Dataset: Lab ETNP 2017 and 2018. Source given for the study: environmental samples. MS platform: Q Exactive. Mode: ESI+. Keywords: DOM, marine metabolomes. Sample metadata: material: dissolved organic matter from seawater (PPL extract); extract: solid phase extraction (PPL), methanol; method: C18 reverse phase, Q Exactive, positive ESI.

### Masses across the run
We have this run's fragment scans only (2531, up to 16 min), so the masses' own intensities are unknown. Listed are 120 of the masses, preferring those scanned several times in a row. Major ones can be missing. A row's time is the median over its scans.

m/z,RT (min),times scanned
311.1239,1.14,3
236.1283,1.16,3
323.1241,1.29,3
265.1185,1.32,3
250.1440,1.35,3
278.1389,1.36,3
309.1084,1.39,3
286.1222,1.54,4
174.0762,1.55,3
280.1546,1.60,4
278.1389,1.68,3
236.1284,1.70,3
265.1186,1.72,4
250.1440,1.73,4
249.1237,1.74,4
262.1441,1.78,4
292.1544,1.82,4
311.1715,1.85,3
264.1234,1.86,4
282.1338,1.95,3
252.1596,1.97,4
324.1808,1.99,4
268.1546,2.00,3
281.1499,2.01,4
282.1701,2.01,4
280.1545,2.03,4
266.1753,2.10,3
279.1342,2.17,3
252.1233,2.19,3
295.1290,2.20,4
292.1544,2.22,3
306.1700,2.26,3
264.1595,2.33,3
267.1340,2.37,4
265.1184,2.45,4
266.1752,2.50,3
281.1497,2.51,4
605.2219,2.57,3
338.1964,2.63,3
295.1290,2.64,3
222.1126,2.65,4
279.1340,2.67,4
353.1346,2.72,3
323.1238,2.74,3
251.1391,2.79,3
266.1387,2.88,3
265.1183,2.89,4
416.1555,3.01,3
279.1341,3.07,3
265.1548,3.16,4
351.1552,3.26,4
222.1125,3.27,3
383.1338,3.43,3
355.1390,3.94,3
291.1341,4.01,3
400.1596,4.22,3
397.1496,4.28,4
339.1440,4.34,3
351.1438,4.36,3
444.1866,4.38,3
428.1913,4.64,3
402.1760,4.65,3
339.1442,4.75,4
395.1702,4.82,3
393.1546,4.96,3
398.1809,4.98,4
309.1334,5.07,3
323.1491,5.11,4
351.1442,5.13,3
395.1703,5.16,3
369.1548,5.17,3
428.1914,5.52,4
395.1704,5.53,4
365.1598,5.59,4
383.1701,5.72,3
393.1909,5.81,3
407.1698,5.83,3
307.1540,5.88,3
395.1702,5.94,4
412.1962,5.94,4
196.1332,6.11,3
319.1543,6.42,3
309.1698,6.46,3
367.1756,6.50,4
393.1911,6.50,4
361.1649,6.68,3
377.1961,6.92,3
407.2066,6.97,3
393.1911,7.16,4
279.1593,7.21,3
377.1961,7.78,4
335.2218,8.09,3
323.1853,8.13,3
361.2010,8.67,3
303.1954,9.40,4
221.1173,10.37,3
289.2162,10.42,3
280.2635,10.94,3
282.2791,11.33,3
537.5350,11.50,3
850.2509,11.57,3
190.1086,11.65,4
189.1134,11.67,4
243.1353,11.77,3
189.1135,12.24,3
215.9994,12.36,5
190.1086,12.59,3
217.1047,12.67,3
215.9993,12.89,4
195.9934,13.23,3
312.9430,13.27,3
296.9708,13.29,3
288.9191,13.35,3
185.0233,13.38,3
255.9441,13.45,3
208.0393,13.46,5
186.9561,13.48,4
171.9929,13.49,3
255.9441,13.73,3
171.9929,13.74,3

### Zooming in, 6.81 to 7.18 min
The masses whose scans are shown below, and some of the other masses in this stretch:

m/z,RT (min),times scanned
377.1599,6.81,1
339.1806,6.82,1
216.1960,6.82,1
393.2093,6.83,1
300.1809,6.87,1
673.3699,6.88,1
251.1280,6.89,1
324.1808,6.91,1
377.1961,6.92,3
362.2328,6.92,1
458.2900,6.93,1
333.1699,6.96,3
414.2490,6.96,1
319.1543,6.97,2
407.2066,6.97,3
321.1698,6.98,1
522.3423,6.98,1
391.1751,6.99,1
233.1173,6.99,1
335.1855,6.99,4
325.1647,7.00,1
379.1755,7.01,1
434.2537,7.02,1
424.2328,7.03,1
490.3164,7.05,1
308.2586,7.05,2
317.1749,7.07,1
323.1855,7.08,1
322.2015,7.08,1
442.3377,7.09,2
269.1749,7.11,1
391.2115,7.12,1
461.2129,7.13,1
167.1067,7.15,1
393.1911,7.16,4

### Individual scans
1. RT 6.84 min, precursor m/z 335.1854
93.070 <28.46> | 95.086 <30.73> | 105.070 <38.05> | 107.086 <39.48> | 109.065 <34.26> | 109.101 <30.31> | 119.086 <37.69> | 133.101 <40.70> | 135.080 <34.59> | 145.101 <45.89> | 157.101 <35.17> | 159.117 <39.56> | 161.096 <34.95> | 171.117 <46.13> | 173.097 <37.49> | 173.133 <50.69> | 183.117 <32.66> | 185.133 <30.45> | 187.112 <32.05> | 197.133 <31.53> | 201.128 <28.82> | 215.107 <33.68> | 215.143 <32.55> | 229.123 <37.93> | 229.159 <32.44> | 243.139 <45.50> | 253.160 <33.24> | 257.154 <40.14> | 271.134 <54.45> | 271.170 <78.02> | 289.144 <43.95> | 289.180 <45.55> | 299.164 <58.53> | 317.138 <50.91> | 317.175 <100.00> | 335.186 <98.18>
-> Ion formula C19H27O5+; adduct and structure open.
Annotated peaks: 335.186: C19H27O5+ precursor; 317.175: C19H25O4+ (loss of H2O); 299.164: C19H23O3+ (loss of 2 H2O); 289.180: C18H25O3+ (loss of CH2O2); 289.144: C17H21O4+ (loss of C2H6O); 271.170: C18H23O2+ (loss of CH2O2 + H2O); 271.134: C17H19O3+; 257.154: C17H21O2+ (loss of C2H6O3); 253.160: C18H21O+; 243.139: C16H19O2+ (loss of C3H8O3); 229.159: C16H21O+; 229.123: C15H17O2+; 215.143: C15H19O+; 215.107: C14H15O2+; 201.128: C14H17O+; 197.133: C15H17+; 187.112: C13H15O+; 185.133: C14H17+; 183.117: C14H15+; 173.133: C13H17+; 173.097: C12H13O+; 171.117: C13H15+; 161.096: C11H13O+; 159.117: C12H15+; 157.101: C12H13+; 119.086: C9H11+; 109.101: C8H13+; 109.065: C7H9O+; 107.086: C8H11+; 105.070: C8H9+; 95.086: C7H11+; 93.070: C7H9+

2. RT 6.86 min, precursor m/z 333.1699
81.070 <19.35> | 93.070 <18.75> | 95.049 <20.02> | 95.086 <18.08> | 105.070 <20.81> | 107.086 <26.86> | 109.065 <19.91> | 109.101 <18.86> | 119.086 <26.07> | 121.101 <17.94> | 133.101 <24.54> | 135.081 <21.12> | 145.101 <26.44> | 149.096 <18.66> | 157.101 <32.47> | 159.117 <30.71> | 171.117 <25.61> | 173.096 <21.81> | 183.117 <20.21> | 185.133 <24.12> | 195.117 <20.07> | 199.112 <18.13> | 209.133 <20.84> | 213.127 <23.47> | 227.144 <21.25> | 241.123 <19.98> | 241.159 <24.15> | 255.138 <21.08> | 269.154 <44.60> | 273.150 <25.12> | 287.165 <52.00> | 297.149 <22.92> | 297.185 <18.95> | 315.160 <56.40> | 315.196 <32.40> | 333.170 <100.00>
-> Ion formula C19H25O5+; adduct and structure open.
Annotated peaks: 333.170: C19H25O5+ precursor; 315.160: C19H23O4+ (loss of H2O); 297.149: C19H21O3+ (loss of 2 H2O); 287.165: C18H23O3+ (loss of CH2O2); 273.150: C17H21O3+ (loss of C2H4O2); 269.154: C18H21O2+ (loss of CH2O2 + H2O); 255.138: C17H19O2+ (loss of C2H6O3); 241.159: C17H21O+ (loss of C2H4O4); 241.123: C16H17O2+ (loss of C3H8O3); 227.144: C16H19O+; 213.127: C15H17O+; 209.133: C16H17+; 199.112: C14H15O+; 195.117: C15H15+; 185.133: C14H17+; 183.117: C14H15+; 173.096: C12H13O+; 171.117: C13H15+; 159.117: C12H15+; 157.101: C12H13+; 149.096: C10H13O+; 119.086: C9H11+; 109.101: C8H13+; 109.065: C7H9O+; 107.086: C8H11+; 105.070: C8H9+; 95.086: C7H11+; 95.049: C6H7O+; 93.070: C7H9+; 81.070: C6H9+

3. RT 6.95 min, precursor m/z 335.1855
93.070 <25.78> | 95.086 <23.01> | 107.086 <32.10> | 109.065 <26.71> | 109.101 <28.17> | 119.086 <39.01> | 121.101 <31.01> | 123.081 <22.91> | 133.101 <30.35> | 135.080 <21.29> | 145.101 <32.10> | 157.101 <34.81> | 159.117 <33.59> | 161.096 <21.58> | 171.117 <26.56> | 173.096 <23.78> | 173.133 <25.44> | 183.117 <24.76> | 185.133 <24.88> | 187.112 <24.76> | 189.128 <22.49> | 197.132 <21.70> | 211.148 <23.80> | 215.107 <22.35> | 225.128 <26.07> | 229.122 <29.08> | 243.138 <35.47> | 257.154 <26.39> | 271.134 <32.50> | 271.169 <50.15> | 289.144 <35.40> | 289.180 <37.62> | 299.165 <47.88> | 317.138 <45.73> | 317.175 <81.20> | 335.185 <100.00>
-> Ion formula C19H27O5+; adduct and structure open.
Annotated peaks: 335.185: C19H27O5+ precursor; 317.175: C19H25O4+ (loss of H2O); 299.165: C19H23O3+ (loss of 2 H2O); 289.180: C18H25O3+ (loss of CH2O2); 289.144: C17H21O4+ (loss of C2H6O); 271.169: C18H23O2+ (loss of CH2O2 + H2O); 271.134: C17H19O3+; 257.154: C17H21O2+ (loss of C2H6O3); 243.138: C16H19O2+ (loss of C3H8O3); 229.122: C15H17O2+; 225.128: C16H17O+; 215.107: C14H15O2+; 211.148: C16H19+; 197.132: C15H17+; 189.128: C13H17O+; 187.112: C13H15O+; 185.133: C14H17+; 183.117: C14H15+; 173.133: C13H17+; 173.096: C12H13O+; 171.117: C13H15+; 161.096: C11H13O+; 159.117: C12H15+; 157.101: C12H13+; 119.086: C9H11+; 109.101: C8H13+; 109.065: C7H9O+; 107.086: C8H11+; 95.086: C7H11+; 93.070: C7H9+

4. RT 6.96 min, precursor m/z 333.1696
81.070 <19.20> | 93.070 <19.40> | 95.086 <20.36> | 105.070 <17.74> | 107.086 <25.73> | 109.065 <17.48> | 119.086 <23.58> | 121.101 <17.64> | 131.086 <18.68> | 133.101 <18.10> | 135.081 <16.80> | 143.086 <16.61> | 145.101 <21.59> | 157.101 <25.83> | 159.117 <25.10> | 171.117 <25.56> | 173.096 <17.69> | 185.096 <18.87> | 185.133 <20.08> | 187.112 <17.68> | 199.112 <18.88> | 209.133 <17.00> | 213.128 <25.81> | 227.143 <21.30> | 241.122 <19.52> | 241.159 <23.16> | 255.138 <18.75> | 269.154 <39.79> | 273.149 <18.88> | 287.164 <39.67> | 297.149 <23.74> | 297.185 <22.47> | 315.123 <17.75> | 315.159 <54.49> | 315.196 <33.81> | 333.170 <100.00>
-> Ion formula C19H25O5+; adduct and structure open.
Annotated peaks: 333.170: C19H25O5+ precursor; 315.159: C19H23O4+ (loss of H2O); 297.149: C19H21O3+ (loss of 2 H2O); 287.164: C18H23O3+ (loss of CH2O2); 273.149: C17H21O3+ (loss of C2H4O2); 269.154: C18H21O2+ (loss of CH2O2 + H2O); 255.138: C17H19O2+ (loss of C2H6O3); 241.159: C17H21O+ (loss of C2H4O4); 241.122: C16H17O2+ (loss of C3H8O3); 227.143: C16H19O+; 213.128: C15H17O+; 209.133: C16H17+; 199.112: C14H15O+; 187.112: C13H15O+; 185.133: C14H17+; 185.096: C13H13O+; 173.096: C12H13O+; 171.117: C13H15+; 159.117: C12H15+; 157.101: C12H13+; 143.086: C11H11+; 131.086: C10H11+; 119.086: C9H11+; 109.065: C7H9O+; 107.086: C8H11+; 105.070: C8H9+; 95.086: C7H11+; 93.070: C7H9+; 81.070: C6H9+

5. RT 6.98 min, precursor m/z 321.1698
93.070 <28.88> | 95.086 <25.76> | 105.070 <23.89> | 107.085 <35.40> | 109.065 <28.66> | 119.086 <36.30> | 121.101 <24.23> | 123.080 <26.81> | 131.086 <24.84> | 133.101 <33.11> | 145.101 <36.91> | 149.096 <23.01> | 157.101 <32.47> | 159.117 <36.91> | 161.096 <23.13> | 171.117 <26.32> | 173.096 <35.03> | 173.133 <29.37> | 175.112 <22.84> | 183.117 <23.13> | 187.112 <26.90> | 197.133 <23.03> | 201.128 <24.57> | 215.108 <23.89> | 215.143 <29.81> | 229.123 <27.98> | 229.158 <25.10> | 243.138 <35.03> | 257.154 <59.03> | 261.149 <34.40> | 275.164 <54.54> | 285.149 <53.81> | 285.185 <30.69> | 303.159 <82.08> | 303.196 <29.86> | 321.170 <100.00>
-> C18H25O5+; most likely C18H24O5 as [M+H]+. No structure assigned.
Annotated peaks: 321.170: C18H25O5+ precursor; 303.159: C18H23O4+ (loss of H2O); 285.149: C18H21O3+ (loss of 2 H2O); 275.164: C17H23O3+ (loss of CH2O2); 261.149: C16H21O3+ (loss of C2H4O2); 257.154: C17H21O2+ (loss of CH2O2 + H2O); 243.138: C16H19O2+ (loss of C2H6O3); 229.158: C16H21O+ (loss of C2H4O4); 229.123: C15H17O2+ (loss of C3H8O3); 215.143: C15H19O+; 215.108: C14H15O2+; 201.128: C14H17O+; 197.133: C15H17+; 187.112: C13H15O+; 183.117: C14H15+; 175.112: C12H15O+; 173.133: C13H17+; 173.096: C12H13O+; 171.117: C13H15+; 161.096: C11H13O+; 159.117: C12H15+; 157.101: C12H13+; 149.096: C10H13O+; 131.086: C10H11+; 119.086: C9H11+; 109.065: C7H9O+; 107.085: C8H11+; 105.070: C8H9+; 95.086: C7H11+; 93.070: C7H9+

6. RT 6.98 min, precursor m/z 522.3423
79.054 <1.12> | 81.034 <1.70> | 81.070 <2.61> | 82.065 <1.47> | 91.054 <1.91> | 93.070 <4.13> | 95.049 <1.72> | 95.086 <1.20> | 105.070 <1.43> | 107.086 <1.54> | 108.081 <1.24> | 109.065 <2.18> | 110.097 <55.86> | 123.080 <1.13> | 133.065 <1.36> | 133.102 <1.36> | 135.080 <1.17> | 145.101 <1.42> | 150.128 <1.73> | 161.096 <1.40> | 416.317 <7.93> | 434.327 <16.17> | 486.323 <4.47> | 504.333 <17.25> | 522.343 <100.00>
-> Ion formula C29H48NO7+; adduct and structure open.
Annotated peaks: 522.343: C29H48NO7+ precursor; 504.333: C29H46NO6+ (loss of H2O); 486.323: C29H44NO5+ (loss of 2 H2O); 434.327: C26H44NO4+ (loss of C3H4O3); 416.317: C26H42NO3+; 110.097: C7H12N+; 93.070: C7H9+; 81.070: C6H9+

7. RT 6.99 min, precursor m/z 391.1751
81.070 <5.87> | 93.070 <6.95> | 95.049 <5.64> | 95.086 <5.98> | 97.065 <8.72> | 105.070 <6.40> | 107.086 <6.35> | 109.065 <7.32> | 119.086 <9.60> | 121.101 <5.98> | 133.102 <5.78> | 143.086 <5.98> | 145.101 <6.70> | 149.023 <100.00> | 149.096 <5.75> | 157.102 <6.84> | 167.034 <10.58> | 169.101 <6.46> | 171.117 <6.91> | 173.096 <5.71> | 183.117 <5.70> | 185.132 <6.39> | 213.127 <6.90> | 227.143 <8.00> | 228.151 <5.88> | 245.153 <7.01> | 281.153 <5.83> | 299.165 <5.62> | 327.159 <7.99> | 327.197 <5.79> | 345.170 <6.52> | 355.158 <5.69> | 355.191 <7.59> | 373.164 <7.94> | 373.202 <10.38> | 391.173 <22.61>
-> C21H27O7+; most likely C21H26O7 as [M+H]+. No structure assigned.
Annotated peaks: 391.173: C21H27O7+ precursor; 373.164: C21H25O6+ (loss of H2O); 345.170: C20H25O5+ (loss of CH2O2); 327.159: C20H23O4+ (loss of CH2O2 + H2O); 299.165: C19H23O3+ (loss of C2H4O4); 281.153: C19H21O2+; 245.153: C16H21O2+; 227.143: C16H19O+; 213.127: C15H17O+; 185.132: C14H17+; 183.117: C14H15+; 173.096: C12H13O+; 171.117: C13H15+; 169.101: C13H13+; 167.034: C8H7O4+; 157.102: C12H13+; 149.096: C10H13O+; 149.023: C8H5O3+; 143.086: C11H11+; 119.086: C9H11+; 109.065: C7H9O+; 107.086: C8H11+; 105.070: C8H9+; 97.065: C6H9O+; 95.086: C7H11+; 95.049: C6H7O+; 93.070: C7H9+; 81.070: C6H9+

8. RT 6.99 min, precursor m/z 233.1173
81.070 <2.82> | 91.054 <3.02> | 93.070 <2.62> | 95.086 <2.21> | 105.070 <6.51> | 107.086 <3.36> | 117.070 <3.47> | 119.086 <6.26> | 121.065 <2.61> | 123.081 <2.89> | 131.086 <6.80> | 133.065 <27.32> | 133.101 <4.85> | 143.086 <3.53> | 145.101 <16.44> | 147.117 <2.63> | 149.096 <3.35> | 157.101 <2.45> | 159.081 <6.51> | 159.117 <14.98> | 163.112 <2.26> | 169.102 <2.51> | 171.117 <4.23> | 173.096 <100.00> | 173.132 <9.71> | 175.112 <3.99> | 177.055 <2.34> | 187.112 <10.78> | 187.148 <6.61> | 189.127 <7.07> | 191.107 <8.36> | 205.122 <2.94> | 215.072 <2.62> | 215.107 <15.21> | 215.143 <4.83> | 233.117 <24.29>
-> Ion formula C14H17O3+; adduct and structure open.
Annotated peaks: 233.117: C14H17O3+ precursor; 215.107: C14H15O2+ (loss of H2O); 191.107: C12H15O2+ (loss of C2H2O); 189.127: C13H17O+ (loss of CO2); 187.112: C13H15O+ (loss of CH2O2); 173.096: C12H13O+ (loss of C2H4O2); 171.117: C13H15+ (loss of CH2O3); 159.117: C12H15+ (loss of C2H2O3); 159.081: C11H11O+ (loss of C3H6O2); 133.065: C9H9O+; 131.086: C10H11+; 119.086: C9H11+; 105.070: C8H9+

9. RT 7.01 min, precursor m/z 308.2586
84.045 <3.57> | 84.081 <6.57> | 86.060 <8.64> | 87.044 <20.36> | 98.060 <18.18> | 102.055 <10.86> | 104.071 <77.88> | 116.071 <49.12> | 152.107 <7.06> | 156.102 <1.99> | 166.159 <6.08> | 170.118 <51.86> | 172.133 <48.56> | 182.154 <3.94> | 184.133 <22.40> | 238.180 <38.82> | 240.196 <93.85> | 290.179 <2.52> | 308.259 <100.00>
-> Ion formula C19H34NO2+; adduct and structure open.
Annotated peaks: 308.259: C19H34NO2+ precursor; 240.196: C14H26NO2+ (loss of C5H8); 238.180: C14H24NO2+ (loss of C5H10); 184.133: C10H18NO2+; 182.154: C11H20NO+; 172.133: C9H18NO2+; 170.118: C9H16NO2+; 166.159: C11H20N+; 152.107: C9H14NO+; 116.071: C5H10NO2+; 104.071: C4H10NO2+; 102.055: C4H8NO2+; 98.060: C5H8NO+; 87.044: C4H7O2+; 86.060: C4H8NO+; 84.081: C5H10N+

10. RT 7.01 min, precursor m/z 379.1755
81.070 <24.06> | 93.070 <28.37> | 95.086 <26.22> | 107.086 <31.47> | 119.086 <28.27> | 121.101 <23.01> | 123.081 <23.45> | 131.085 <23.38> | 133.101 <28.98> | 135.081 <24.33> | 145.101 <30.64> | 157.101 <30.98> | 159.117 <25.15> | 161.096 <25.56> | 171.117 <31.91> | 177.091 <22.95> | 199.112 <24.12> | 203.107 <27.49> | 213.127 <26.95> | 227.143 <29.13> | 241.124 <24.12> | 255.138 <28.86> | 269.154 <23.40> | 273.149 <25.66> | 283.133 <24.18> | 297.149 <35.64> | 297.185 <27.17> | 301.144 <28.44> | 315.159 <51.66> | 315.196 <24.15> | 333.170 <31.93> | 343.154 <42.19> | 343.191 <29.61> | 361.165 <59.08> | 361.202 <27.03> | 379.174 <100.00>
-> C20H27O7+; most likely C20H26O7 as [M+H]+. No structure assigned.
Annotated peaks: 379.174: C20H27O7+ precursor; 361.165: C20H25O6+ (loss of H2O); 343.154: C20H23O5+ (loss of 2 H2O); 333.170: C19H25O5+ (loss of CH2O2); 315.159: C19H23O4+ (loss of CH2O2 + H2O); 301.144: C18H21O4+ (loss of C2H6O3); 297.149: C19H21O3+; 283.133: C18H19O3+; 273.149: C17H21O3+; 269.154: C18H21O2+; 255.138: C17H19O2+; 227.143: C16H19O+; 213.127: C15H17O+; 203.107: C13H15O2+; 199.112: C14H15O+; 177.091: C11H13O2+; 171.117: C13H15+; 161.096: C11H13O+; 159.117: C12H15+; 157.101: C12H13+; 131.085: C10H11+; 119.086: C9H11+; 107.086: C8H11+; 95.086: C7H11+; 93.070: C7H9+; 81.070: C6H9+

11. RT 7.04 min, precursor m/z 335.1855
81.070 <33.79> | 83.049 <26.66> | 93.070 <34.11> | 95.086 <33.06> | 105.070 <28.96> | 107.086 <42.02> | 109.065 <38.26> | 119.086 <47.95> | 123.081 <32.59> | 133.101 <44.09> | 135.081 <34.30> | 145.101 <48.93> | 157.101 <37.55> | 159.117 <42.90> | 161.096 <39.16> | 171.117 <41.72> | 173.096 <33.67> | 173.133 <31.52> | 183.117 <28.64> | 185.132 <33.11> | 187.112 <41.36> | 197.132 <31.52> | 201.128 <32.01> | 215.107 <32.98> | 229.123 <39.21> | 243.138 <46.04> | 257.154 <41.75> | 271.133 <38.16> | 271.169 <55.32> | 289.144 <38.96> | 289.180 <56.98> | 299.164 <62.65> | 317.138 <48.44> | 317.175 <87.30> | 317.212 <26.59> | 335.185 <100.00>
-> Ion formula C19H27O5+; adduct and structure open.
Annotated peaks: 335.185: C19H27O5+ precursor; 317.175: C19H25O4+ (loss of H2O); 299.164: C19H23O3+ (loss of 2 H2O); 289.180: C18H25O3+ (loss of CH2O2); 289.144: C17H21O4+ (loss of C2H6O); 271.169: C18H23O2+ (loss of CH2O2 + H2O); 271.133: C17H19O3+; 257.154: C17H21O2+ (loss of C2H6O3); 243.138: C16H19O2+ (loss of C3H8O3); 229.123: C15H17O2+; 215.107: C14H15O2+; 201.128: C14H17O+; 197.132: C15H17+; 187.112: C13H15O+; 185.132: C14H17+; 183.117: C14H15+; 173.133: C13H17+; 173.096: C12H13O+; 171.117: C13H15+; 161.096: C11H13O+; 159.117: C12H15+; 157.101: C12H13+; 119.086: C9H11+; 109.065: C7H9O+; 107.086: C8H11+; 105.070: C8H9+; 95.086: C7H11+; 93.070: C7H9+; 83.049: C5H7O+; 81.070: C6H9+

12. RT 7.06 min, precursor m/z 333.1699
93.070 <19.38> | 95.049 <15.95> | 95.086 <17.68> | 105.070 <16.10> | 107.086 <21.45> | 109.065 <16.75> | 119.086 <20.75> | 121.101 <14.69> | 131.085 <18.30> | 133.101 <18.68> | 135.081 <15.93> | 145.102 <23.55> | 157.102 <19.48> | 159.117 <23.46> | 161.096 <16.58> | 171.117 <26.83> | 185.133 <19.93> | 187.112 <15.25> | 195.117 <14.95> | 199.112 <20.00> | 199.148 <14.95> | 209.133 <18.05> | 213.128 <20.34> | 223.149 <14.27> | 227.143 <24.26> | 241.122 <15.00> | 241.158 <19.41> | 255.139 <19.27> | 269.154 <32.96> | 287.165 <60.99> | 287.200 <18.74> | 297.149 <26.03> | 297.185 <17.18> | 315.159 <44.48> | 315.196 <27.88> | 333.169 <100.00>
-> Ion formula C19H25O5+; adduct and structure open.
Annotated peaks: 333.169: C19H25O5+ precursor; 315.159: C19H23O4+ (loss of H2O); 297.149: C19H21O3+ (loss of 2 H2O); 287.165: C18H23O3+ (loss of CH2O2); 269.154: C18H21O2+ (loss of CH2O2 + H2O); 255.139: C17H19O2+ (loss of C2H6O3); 241.158: C17H21O+ (loss of C2H4O4); 241.122: C16H17O2+ (loss of C3H8O3); 227.143: C16H19O+; 223.149: C17H19+; 213.128: C15H17O+; 209.133: C16H17+; 199.148: C15H19+; 199.112: C14H15O+; 195.117: C15H15+; 187.112: C13H15O+; 185.133: C14H17+; 171.117: C13H15+; 161.096: C11H13O+; 159.117: C12H15+; 157.102: C12H13+; 131.085: C10H11+; 119.086: C9H11+; 109.065: C7H9O+; 107.086: C8H11+; 105.070: C8H9+; 95.086: C7H11+; 95.049: C6H7O+; 93.070: C7H9+

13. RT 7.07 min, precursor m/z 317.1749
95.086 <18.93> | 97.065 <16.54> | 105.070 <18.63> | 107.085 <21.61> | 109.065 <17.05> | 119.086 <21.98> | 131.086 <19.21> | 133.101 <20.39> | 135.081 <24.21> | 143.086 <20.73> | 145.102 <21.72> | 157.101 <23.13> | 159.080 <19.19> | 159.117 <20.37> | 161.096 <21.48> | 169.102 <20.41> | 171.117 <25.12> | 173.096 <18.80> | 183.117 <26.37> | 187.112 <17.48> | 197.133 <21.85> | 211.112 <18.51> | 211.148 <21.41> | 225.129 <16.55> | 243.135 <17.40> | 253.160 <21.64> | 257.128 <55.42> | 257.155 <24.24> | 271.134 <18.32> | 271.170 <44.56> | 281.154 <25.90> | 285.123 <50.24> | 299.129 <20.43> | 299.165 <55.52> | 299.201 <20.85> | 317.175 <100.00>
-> Ion formula C19H25O4+; adduct and structure open.
Annotated peaks: 317.175: C19H25O4+ precursor; 299.165: C19H23O3+ (loss of H2O); 281.154: C19H21O2+ (loss of 2 H2O); 271.170: C18H23O2+ (loss of CH2O2); 257.155: C17H21O2+ (loss of C2H4O2); 211.148: C16H19+; 211.112: C15H15O+; 197.133: C15H17+; 187.112: C13H15O+; 183.117: C14H15+; 173.096: C12H13O+; 171.117: C13H15+; 169.102: C13H13+; 161.096: C11H13O+; 159.117: C12H15+; 159.080: C11H11O+; 157.101: C12H13+; 143.086: C11H11+; 131.086: C10H11+; 119.086: C9H11+; 109.065: C7H9O+; 107.085: C8H11+; 105.070: C8H9+; 97.065: C6H9O+; 95.086: C7H11+

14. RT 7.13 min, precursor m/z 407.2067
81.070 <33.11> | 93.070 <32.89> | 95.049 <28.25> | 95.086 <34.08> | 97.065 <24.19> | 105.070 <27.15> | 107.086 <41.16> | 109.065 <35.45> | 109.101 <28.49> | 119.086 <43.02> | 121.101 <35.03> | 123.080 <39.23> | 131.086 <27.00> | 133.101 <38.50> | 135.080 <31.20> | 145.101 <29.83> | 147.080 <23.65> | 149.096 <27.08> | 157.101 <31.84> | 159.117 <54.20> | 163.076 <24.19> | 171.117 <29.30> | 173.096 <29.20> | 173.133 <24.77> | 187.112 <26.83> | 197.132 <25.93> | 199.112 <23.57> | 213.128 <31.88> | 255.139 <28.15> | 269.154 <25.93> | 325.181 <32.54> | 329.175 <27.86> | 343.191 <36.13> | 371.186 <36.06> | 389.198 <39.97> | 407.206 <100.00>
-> C22H31O7+; most likely C22H30O7 as [M+H]+. No structure assigned.
Annotated peaks: 407.206: C22H31O7+ precursor; 371.186: C22H27O5+ (loss of 2 H2O); 343.191: C21H27O4+ (loss of CH2O2 + H2O); 329.175: C20H25O4+ (loss of C2H6O3); 325.181: C21H25O3+; 269.154: C18H21O2+; 255.139: C17H19O2+; 213.128: C15H17O+; 199.112: C14H15O+; 197.132: C15H17+; 187.112: C13H15O+; 173.133: C13H17+; 173.096: C12H13O+; 171.117: C13H15+; 163.076: C10H11O2+; 159.117: C12H15+; 157.101: C12H13+; 149.096: C10H13O+; 147.080: C10H11O+; 131.086: C10H11+; 119.086: C9H11+; 109.101: C8H13+; 109.065: C7H9O+; 107.086: C8H11+; 105.070: C8H9+; 97.065: C6H9O+; 95.086: C7H11+; 95.049: C6H7O+; 93.070: C7H9+; 81.070: C6H9+

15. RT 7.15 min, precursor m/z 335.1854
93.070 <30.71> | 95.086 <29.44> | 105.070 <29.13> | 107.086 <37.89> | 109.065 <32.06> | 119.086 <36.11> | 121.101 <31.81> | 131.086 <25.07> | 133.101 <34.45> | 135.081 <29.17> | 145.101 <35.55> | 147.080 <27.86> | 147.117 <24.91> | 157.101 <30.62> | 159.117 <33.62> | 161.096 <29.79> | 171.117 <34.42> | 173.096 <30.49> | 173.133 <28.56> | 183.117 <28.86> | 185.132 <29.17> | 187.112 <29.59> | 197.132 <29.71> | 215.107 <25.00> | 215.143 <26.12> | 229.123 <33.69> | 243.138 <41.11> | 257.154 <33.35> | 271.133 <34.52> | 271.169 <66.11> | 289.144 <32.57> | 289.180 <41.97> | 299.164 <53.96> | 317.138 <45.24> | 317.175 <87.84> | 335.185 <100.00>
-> Ion formula C19H27O5+; adduct and structure open.
Annotated peaks: 335.185: C19H27O5+ precursor; 317.175: C19H25O4+ (loss of H2O); 299.164: C19H23O3+ (loss of 2 H2O); 289.180: C18H25O3+ (loss of CH2O2); 289.144: C17H21O4+ (loss of C2H6O); 271.169: C18H23O2+ (loss of CH2O2 + H2O); 271.133: C17H19O3+; 257.154: C17H21O2+ (loss of C2H6O3); 243.138: C16H19O2+ (loss of C3H8O3); 229.123: C15H17O2+; 215.143: C15H19O+; 215.107: C14H15O2+; 197.132: C15H17+; 187.112: C13H15O+; 185.132: C14H17+; 183.117: C14H15+; 173.133: C13H17+; 173.096: C12H13O+; 171.117: C13H15+; 161.096: C11H13O+; 159.117: C12H15+; 157.101: C12H13+; 147.117: C11H15+; 147.080: C10H11O+; 131.086: C10H11+; 119.086: C9H11+; 109.065: C7H9O+; 107.086: C8H11+; 105.070: C8H9+; 95.086: C7H11+; 93.070: C7H9+

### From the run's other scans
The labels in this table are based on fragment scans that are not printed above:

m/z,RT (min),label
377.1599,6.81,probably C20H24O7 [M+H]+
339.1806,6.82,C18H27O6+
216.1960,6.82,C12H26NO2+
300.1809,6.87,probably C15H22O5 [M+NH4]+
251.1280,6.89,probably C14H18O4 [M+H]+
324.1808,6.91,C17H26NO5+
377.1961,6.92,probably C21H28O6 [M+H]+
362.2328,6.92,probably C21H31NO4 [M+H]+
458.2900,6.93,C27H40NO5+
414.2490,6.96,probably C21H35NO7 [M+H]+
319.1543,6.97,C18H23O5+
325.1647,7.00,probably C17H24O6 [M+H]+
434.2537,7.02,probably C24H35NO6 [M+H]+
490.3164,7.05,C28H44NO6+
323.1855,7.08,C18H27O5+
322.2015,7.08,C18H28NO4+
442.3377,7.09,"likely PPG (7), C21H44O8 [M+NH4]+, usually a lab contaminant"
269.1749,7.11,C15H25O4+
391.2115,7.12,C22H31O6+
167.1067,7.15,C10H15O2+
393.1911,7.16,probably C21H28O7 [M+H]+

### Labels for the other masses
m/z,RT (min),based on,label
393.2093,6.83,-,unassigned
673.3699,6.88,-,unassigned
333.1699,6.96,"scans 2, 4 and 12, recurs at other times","C19H25O5+ (perhaps background, or a peak's tail)"
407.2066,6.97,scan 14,probably C22H30O7 [M+H]+
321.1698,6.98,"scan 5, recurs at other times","probably C18H24O5 [M+H]+ (perhaps background, or a peak's tail)"
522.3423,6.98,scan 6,C29H48NO7+
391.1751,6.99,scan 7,probably C21H26O7 [M+H]+
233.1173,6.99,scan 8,C14H17O3+
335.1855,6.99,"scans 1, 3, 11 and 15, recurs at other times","C19H27O5+ (perhaps background, or a peak's tail)"
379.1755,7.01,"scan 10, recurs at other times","probably C20H26O7 [M+H]+ (perhaps background, or a peak's tail)"
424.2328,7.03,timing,probably [M+NH4]+ of the molecule that gives 407.2066 (C22H30O7)
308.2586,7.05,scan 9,C19H34NO2+
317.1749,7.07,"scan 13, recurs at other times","C19H25O4+ (perhaps background, or a peak's tail)"
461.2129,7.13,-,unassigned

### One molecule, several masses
- At 6.97 min, 2 masses probably come from one molecule, C22H30O7: 407.2066 [M+H]+ and 424.2328 [M+NH4]+.